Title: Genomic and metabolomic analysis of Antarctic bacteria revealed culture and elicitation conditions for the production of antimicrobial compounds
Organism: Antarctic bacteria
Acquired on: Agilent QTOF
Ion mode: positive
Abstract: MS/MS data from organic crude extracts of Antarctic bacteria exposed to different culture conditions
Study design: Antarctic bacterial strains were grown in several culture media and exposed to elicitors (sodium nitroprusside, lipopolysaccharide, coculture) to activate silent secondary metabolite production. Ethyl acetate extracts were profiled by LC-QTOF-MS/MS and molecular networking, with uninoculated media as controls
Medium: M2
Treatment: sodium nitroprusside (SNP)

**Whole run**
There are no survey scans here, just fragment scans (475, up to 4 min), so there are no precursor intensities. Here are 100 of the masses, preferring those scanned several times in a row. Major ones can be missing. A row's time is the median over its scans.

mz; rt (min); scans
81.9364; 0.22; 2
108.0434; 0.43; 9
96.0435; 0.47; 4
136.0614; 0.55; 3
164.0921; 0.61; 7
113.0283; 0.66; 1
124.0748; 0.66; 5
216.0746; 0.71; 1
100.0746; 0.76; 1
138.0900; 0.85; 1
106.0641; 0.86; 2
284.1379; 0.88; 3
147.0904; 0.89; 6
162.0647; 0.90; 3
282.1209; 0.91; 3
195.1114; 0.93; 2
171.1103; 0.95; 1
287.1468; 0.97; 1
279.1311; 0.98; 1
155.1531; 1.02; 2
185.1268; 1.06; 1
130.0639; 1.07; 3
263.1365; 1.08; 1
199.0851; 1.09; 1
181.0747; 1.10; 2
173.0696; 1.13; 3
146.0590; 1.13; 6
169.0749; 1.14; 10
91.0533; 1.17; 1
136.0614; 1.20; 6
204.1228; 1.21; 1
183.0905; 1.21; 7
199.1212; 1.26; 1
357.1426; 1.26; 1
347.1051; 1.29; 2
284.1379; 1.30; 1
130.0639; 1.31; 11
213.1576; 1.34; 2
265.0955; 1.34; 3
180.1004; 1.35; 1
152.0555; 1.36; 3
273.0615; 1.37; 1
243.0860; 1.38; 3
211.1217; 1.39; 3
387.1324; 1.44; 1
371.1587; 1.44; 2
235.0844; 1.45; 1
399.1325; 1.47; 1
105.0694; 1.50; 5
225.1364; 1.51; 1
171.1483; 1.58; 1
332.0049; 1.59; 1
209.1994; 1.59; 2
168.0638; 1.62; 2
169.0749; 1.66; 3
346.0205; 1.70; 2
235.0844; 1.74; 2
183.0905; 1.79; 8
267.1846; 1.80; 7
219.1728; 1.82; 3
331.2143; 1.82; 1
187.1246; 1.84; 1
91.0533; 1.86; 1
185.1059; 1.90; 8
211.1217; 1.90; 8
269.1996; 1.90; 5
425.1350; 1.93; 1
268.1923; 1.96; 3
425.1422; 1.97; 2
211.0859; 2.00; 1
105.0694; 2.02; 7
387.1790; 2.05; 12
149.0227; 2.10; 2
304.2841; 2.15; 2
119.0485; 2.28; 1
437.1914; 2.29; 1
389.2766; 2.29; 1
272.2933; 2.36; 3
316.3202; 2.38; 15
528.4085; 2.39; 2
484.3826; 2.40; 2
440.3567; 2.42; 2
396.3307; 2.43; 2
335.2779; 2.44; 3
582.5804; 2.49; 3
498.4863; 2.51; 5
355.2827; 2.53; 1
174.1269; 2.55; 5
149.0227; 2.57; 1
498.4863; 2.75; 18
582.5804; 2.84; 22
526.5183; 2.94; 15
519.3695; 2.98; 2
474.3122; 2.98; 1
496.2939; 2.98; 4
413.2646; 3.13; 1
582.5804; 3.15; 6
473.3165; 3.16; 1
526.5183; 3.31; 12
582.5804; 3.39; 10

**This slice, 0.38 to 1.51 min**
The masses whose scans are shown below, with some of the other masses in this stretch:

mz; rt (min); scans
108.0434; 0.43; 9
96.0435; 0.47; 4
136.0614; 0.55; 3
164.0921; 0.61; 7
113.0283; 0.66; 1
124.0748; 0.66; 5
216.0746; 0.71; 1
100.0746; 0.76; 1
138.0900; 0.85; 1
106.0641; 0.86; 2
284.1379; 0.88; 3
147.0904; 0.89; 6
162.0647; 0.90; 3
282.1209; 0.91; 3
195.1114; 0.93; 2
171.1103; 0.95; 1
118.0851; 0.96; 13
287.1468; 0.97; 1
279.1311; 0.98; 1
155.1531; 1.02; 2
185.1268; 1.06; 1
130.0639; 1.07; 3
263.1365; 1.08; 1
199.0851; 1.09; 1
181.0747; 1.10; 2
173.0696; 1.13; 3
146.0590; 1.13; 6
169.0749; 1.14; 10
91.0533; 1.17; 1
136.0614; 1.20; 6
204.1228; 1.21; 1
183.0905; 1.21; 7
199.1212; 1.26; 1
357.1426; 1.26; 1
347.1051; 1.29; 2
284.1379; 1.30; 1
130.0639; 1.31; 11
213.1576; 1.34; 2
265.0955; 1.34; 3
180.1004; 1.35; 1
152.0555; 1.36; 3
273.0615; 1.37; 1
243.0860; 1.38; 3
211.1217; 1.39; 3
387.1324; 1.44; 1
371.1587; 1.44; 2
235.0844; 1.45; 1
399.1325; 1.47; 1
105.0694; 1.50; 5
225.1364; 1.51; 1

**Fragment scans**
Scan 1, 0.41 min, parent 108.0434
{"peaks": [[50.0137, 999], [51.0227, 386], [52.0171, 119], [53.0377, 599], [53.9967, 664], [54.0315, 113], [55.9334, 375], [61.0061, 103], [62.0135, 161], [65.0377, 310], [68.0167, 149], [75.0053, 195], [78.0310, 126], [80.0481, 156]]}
C6H6NO+; most likely C6H5NO as [M+H]+. No structure assigned.
Peak formulas, by exact mass:
80.0481: C5H6N+ loss of CO
65.0377: C5H5+ loss of HNCO
53.9967: C2NO+ loss of C4H6
53.0377: C4H5+ loss of C2HNO
51.0227: C4H3+ loss of C2H3NO
Ranked candidates for C6H5NO [M+H]+:
5-methylidenepyridin-2-one, C=C1C=CC(=O)N=C1 5%
C=CC=CC(=O)C#N (in silico) 3%
3-methylidenepyridin-2-one, C=C1C=CC=NC1=O 3%
not listed 89%

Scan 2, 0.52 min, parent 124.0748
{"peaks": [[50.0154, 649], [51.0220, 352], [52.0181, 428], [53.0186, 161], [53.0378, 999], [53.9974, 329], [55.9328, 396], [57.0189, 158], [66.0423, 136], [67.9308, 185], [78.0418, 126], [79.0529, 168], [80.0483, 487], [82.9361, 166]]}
C7H10NO+; most likely C7H9NO as [M+H]+. No structure assigned.
Peak formulas, by exact mass:
80.0483: C5H6N+ loss of C2H4O
79.0529: C6H7+ loss of CH3NO
53.9974: C2NO+ loss of C5H10
53.0378: C4H5+ loss of C3H5NO
52.0181: C3H2N+ loss of C4H8O
51.0220: C4H3+ loss of C3H7NO

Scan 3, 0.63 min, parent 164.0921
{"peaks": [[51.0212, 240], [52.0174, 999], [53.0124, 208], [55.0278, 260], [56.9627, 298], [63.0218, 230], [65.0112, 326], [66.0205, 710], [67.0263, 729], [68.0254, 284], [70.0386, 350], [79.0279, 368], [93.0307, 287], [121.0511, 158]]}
C7H10N5+; most likely C7H9N5 as [M+H]+. No structure assigned.
Peak formulas, by exact mass:
121.0511: C5H5N4+ loss of C2H5N
79.0279: C4H3N2+ loss of C3H7N3
55.0278: C2H3N2+ loss of C5H7N3
53.0124: C2HN2+ loss of C5H9N3
52.0174: C3H2N+ loss of C4H8N4
51.0212: C4H3+ loss of C3H7N5
Ranked candidates:
6-dimethylaminopurine, CN(C)c1ncnc2nc[nH]c12 as [M+H]+ 43%
3,9-dimethyladenine, Cn1cnc2c(N)nc[n+](C)c21 as [M]+ 5%
not listed 52%

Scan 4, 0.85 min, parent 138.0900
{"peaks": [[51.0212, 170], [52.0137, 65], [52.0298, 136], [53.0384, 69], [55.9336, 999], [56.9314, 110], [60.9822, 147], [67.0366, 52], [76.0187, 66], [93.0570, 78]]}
Composition C8H12NO+; not identified further. A better scan would help confirm this. Much of the strong signal is not assigned to this ion.

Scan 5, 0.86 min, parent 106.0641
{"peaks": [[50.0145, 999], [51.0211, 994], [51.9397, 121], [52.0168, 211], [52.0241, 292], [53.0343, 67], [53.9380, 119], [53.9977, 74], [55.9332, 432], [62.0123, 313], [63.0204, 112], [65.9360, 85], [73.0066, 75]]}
Tentative composition C7H8N+. Another ion of the same compound would help confirm this. Much of the strong signal is not assigned to this ion.

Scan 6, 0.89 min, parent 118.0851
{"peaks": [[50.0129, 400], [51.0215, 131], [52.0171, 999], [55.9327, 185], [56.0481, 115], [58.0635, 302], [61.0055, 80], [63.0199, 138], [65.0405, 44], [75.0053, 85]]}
Composition C5H12NO2+; not identified further. Class: Carboxylic acids and derivatives.
Peak formulas, by exact mass:
58.0635: C3H8N+ loss of C2H4O2
56.0481: C3H6N+ loss of C2H6O2
52.0171: C3H2N+
51.0215: C4H3+

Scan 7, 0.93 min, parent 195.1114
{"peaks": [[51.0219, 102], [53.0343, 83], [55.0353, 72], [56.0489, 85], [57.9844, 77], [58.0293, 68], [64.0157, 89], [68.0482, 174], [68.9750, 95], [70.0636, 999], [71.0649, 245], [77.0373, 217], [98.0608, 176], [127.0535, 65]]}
C10H15N2O2+; most likely C10H14N2O2 as [M+H]+. No structure assigned.
Peak formulas, by exact mass:
98.0608: C5H8NO+ loss of C5H7NO
77.0373: C6H5+ loss of C4H10N2O2
70.0636: C4H8N+ loss of C6H7NO2
68.0482: C4H6N+ loss of C6H9NO2
58.0293: C2H4NO+ loss of C8H11NO
56.0489: C3H6N+ loss of C7H9NO2
51.0219: C4H3+ loss of C6H12N2O2
Ranked candidates for C10H14N2O2 [M+H]+:
O=C1C2CCCN2C(=O)C2CCCN12 38%
not listed 62%

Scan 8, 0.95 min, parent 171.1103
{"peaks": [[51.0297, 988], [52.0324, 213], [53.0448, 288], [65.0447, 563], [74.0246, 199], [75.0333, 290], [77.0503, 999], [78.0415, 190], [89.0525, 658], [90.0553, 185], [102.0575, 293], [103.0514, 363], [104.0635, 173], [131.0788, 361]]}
Tentative composition C8H15N2O2+. A better scan would help confirm this. Much of the strong signal is not assigned to this ion.

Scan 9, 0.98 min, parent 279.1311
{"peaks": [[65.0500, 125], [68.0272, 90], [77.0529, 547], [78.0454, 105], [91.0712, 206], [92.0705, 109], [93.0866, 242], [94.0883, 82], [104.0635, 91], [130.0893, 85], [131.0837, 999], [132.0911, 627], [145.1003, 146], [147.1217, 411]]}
Composition C14H19N2O4+; not identified further. A better scan would help confirm this. Much of the strong signal is not assigned to this ion.

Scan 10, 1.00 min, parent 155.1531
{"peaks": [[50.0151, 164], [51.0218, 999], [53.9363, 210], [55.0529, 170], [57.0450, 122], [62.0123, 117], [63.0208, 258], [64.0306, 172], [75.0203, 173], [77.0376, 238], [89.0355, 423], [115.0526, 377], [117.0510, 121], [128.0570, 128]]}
Composition C9H19N2+; not identified further. A better scan would help confirm this. Much of the strong signal is not assigned to this ion.

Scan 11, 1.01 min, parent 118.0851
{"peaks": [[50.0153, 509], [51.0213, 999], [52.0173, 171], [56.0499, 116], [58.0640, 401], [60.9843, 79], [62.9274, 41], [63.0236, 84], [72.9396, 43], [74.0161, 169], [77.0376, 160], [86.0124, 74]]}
Tentative composition C5H12NO2+.
Peak formulas, by exact mass:
58.0640: C3H8N+ loss of C2H4O2
56.0499: C3H6N+ loss of C2H6O2
52.0173: C3H2N+
51.0213: C4H3+

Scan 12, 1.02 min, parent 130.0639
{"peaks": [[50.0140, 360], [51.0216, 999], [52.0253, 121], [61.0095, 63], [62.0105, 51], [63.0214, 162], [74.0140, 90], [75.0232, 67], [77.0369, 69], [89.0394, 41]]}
C9H7N, seen as [M+H]+. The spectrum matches Quinoline, c1ccc2ncccc2c1 (MSI level 2). Stereochemistry is not determined.
Peak formulas, by exact mass:
77.0369: C6H5+ phenyl
63.0214: C5H3+ loss of C4H5N
51.0216: C4H3+ loss of C5H5N

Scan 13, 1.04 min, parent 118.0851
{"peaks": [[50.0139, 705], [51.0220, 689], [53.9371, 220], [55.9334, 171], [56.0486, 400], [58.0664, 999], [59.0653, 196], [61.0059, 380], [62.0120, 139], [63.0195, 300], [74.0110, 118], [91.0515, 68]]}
Composition C5H12NO2+; not identified further.
Peak formulas, by exact mass:
58.0664: C3H8N+ loss of C2H4O2
56.0486: C3H6N+ loss of C2H6O2
51.0220: C4H3+

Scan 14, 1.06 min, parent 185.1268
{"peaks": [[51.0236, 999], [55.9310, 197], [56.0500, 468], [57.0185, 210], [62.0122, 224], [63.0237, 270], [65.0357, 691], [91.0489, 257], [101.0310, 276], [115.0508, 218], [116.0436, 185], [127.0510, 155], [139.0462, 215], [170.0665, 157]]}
C9H17N2O2+; most likely C9H16N2O2 as [M+H]+. No structure assigned. A better scan would help confirm this.
Peak formulas, by exact mass:
127.0510: C5H7N2O2+ loss of C4H10
115.0508: C4H7N2O2+ loss of C5H10
91.0489: C2H7N2O2+ loss of C7H10
63.0237: C5H3+
56.0500: C3H6N+ loss of C6H11NO2
51.0236: C4H3+ loss of C5H14N2O2

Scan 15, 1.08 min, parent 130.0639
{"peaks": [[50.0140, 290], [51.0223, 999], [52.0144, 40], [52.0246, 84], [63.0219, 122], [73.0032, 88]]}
Level 3: C9H7N | [M+H]+ | Quinoline or isomer | c1ccc2ncccc2c1.
Peak formulas, by exact mass:
63.0219: C5H3+ loss of C4H5N
51.0223: C4H3+ loss of C5H5N

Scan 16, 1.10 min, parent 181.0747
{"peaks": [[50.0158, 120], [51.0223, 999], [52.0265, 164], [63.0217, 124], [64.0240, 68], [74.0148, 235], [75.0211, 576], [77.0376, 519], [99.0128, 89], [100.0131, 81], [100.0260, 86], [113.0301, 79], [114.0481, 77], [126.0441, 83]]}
Composition C12H9N2+; not identified further.
Peak formulas, by exact mass:
77.0376: C6H5+ loss of C6H4N2
63.0217: C5H3+ loss of C7H6N2
51.0223: C4H3+ loss of C8H6N2

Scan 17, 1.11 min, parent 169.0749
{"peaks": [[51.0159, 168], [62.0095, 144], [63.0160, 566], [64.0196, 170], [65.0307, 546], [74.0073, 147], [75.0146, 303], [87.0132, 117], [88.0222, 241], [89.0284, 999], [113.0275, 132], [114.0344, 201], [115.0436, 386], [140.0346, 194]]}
Composition C11H9N2+; not identified further. A better scan would help confirm this. Much of the strong signal is not assigned to this ion.

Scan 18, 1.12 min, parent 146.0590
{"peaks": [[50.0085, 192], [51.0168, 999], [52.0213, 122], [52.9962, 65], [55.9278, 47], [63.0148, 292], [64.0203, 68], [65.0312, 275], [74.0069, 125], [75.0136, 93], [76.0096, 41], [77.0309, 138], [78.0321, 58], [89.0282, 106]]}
Composition C9H8NO+; not identified further. Much of the strong signal is not assigned to this ion.

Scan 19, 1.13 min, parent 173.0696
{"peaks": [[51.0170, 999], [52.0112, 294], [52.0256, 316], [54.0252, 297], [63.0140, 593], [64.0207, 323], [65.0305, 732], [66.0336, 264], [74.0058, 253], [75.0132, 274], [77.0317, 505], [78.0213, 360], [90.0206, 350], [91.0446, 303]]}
Composition C10H9N2O+; not identified further. A better scan would help confirm this. Much of the strong signal is not assigned to this ion.

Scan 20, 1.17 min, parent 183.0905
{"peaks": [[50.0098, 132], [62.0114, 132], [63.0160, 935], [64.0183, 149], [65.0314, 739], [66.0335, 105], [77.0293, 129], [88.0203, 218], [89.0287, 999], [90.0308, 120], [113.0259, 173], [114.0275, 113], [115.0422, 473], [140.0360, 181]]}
Tentative composition C12H11N2+. A better scan would help confirm this. Much of the strong signal is not assigned to this ion.

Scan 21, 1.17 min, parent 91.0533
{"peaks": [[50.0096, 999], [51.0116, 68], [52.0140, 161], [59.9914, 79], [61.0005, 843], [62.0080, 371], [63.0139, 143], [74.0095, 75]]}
Tentative composition C7H7+. A better scan would help confirm this. Much of the strong signal is not assigned to this ion.

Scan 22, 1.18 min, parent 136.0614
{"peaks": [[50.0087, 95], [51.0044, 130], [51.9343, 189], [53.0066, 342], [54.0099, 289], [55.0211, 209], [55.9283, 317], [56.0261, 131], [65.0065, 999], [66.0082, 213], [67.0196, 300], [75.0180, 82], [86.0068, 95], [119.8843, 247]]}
Tentative composition C5H6N5+. A better scan would help confirm this. Much of the strong signal is not assigned to this ion.

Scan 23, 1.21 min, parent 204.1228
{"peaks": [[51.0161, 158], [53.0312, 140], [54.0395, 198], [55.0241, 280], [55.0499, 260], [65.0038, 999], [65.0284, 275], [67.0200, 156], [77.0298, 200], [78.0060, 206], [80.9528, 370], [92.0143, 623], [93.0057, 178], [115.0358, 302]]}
Tentative composition C10H14N5+. A better scan would help confirm this. Much of the strong signal is not assigned to this ion.

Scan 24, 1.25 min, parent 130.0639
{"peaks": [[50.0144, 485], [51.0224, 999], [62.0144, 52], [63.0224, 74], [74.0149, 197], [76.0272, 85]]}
Putatively Quinoline (C9H7N, [M+H]+): c1ccc2ncccc2c1.
Peak formulas, by exact mass:
63.0224: C5H3+ loss of C4H5N
51.0224: C4H3+ loss of C5H5N

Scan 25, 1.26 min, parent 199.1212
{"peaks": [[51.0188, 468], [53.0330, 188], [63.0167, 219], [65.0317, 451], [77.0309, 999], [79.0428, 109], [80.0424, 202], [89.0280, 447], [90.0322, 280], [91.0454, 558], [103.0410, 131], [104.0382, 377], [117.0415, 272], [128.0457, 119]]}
Composition C13H15N2+; not identified further. A better scan would help confirm this. Much of the strong signal is not assigned to this ion.

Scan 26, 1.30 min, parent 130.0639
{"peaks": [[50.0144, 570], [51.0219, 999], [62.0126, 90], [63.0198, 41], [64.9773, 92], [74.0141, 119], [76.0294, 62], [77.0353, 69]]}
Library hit: Quinoline; C9H7N; [M+H]+; c1ccc2ncccc2c1. Regioisomers cannot be ruled out by MS2.
Peak formulas, by exact mass:
51.0219: C4H3+ loss of C5H5N

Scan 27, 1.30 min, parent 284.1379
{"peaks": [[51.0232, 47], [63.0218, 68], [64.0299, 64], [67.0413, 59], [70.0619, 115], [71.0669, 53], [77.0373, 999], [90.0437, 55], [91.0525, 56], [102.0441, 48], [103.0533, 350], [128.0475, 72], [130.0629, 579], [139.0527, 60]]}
[M+H]+ of C16H17N3O2; probably cyclo(L-Trp-L-Pro), O=C1NC(Cc2c[nH]c3ccccc23)C(=O)N2CCCC12 or a near isomer.
Peak formulas, by exact mass:
139.0527: C11H7+ loss of C5H11N3O2
128.0475: C9H6N+ loss of C7H12N2O2
103.0533: C8H7+ loss of C8H11N3O2
91.0525: C7H7+ loss of C9H11N3O2
77.0373: C6H5+
63.0218: C5H3+
51.0232: C4H3+

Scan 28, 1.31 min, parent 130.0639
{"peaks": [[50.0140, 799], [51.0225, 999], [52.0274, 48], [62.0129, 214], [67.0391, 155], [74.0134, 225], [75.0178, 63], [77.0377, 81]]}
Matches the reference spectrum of Quinoline. Formula C9H7N, ion [M+H]+, structure c1ccc2ncccc2c1.
Peak formulas, by exact mass:
77.0377: C6H5+ phenyl
51.0225: C4H3+ loss of C5H5N

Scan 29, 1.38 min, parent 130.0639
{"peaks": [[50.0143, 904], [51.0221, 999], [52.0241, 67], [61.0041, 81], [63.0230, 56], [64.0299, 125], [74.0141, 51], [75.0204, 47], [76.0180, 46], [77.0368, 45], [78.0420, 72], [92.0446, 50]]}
Putatively Quinoline (C9H7N, [M+H]+): c1ccc2ncccc2c1.
Peak formulas, by exact mass:
77.0368: C6H5+ phenyl
63.0230: C5H3+ loss of C4H5N
51.0221: C4H3+ loss of C5H5N

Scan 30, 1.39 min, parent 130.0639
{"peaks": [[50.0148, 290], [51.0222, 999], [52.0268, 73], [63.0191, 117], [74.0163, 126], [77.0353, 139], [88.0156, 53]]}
Putatively Quinoline (C9H7N, [M+H]+): c1ccc2ncccc2c1.
Peak formulas, by exact mass:
51.0222: C4H3+ loss of C5H5N

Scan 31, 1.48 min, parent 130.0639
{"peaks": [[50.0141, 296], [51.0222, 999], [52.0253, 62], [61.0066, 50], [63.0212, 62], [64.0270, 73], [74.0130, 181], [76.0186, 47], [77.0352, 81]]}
C9H7N, [M+H]+: Quinoline or an isomer (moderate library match). c12ccccc1cccn2.
Peak formulas, by exact mass:
63.0212: C5H3+ loss of C4H5N
51.0222: C4H3+ loss of C5H5N

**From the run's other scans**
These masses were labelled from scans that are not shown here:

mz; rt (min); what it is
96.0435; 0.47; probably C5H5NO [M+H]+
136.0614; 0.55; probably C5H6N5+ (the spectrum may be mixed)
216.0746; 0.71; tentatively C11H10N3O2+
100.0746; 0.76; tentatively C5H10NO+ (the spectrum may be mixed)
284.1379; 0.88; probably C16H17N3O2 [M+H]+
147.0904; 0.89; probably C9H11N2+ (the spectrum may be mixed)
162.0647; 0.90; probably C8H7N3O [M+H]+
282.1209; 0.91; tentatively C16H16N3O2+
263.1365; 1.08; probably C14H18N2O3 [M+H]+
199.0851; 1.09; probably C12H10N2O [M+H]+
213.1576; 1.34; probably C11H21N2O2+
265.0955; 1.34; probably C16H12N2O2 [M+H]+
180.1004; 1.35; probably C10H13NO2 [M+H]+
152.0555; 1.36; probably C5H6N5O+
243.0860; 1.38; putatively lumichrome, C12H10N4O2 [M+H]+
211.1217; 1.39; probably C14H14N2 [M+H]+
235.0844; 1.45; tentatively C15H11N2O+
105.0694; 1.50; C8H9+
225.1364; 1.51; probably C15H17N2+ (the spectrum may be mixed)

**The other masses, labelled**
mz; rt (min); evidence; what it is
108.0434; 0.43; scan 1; probably C6H5NO [M+H]+
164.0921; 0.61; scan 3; probably C7H9N5 [M+H]+
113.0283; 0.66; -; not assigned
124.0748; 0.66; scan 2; probably C7H9NO [M+H]+
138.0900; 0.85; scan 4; probably C8H12NO+ (the spectrum may be mixed)
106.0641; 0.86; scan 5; tentatively C7H8N+ (the spectrum may be mixed)
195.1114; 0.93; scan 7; probably C10H14N2O2 [M+H]+
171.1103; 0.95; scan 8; tentatively C8H15N2O2+ (the spectrum may be mixed)
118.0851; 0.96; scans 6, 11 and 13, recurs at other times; C5H12NO2+ (perhaps background, or a peak's tail)
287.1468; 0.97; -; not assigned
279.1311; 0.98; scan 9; probably C14H19N2O4+ (the spectrum may be mixed)
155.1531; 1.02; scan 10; probably C9H19N2+ (the spectrum may be mixed)
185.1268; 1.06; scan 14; probably C9H16N2O2 [M+H]+
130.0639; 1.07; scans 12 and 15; putatively Quinoline, C9H7N [M+H]+
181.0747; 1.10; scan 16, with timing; probably [M+H-H2O]+ of the molecule that gives 199.0851 (C12H10N2O)
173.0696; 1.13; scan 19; probably C10H9N2O+ (the spectrum may be mixed)
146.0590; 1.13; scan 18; probably C9H8NO+ (the spectrum may be mixed)
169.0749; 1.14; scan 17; probably C11H9N2+ (the spectrum may be mixed)
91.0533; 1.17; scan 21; tentatively C7H7+ (the spectrum may be mixed)
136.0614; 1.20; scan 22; tentatively C5H6N5+ (the spectrum may be mixed)
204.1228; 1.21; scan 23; tentatively C10H14N5+ (the spectrum may be mixed)
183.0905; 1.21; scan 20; tentatively C12H11N2+ (the spectrum may be mixed)
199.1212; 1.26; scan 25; probably C13H15N2+ (the spectrum may be mixed)
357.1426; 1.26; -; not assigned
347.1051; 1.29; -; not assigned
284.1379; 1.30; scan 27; likely cyclo(L-Trp-L-Pro) or an isomer, C16H17N3O2 [M+H]+
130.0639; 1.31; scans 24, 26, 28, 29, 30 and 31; putatively Quinoline, C9H7N [M+H]+
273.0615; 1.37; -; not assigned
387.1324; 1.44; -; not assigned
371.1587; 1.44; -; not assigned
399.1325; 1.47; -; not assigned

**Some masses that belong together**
- At 1.09 min, 2 masses probably come from one molecule, C12H10N2O: 199.0851 [M+H]+ and 181.0747 [M+H-H2O]+.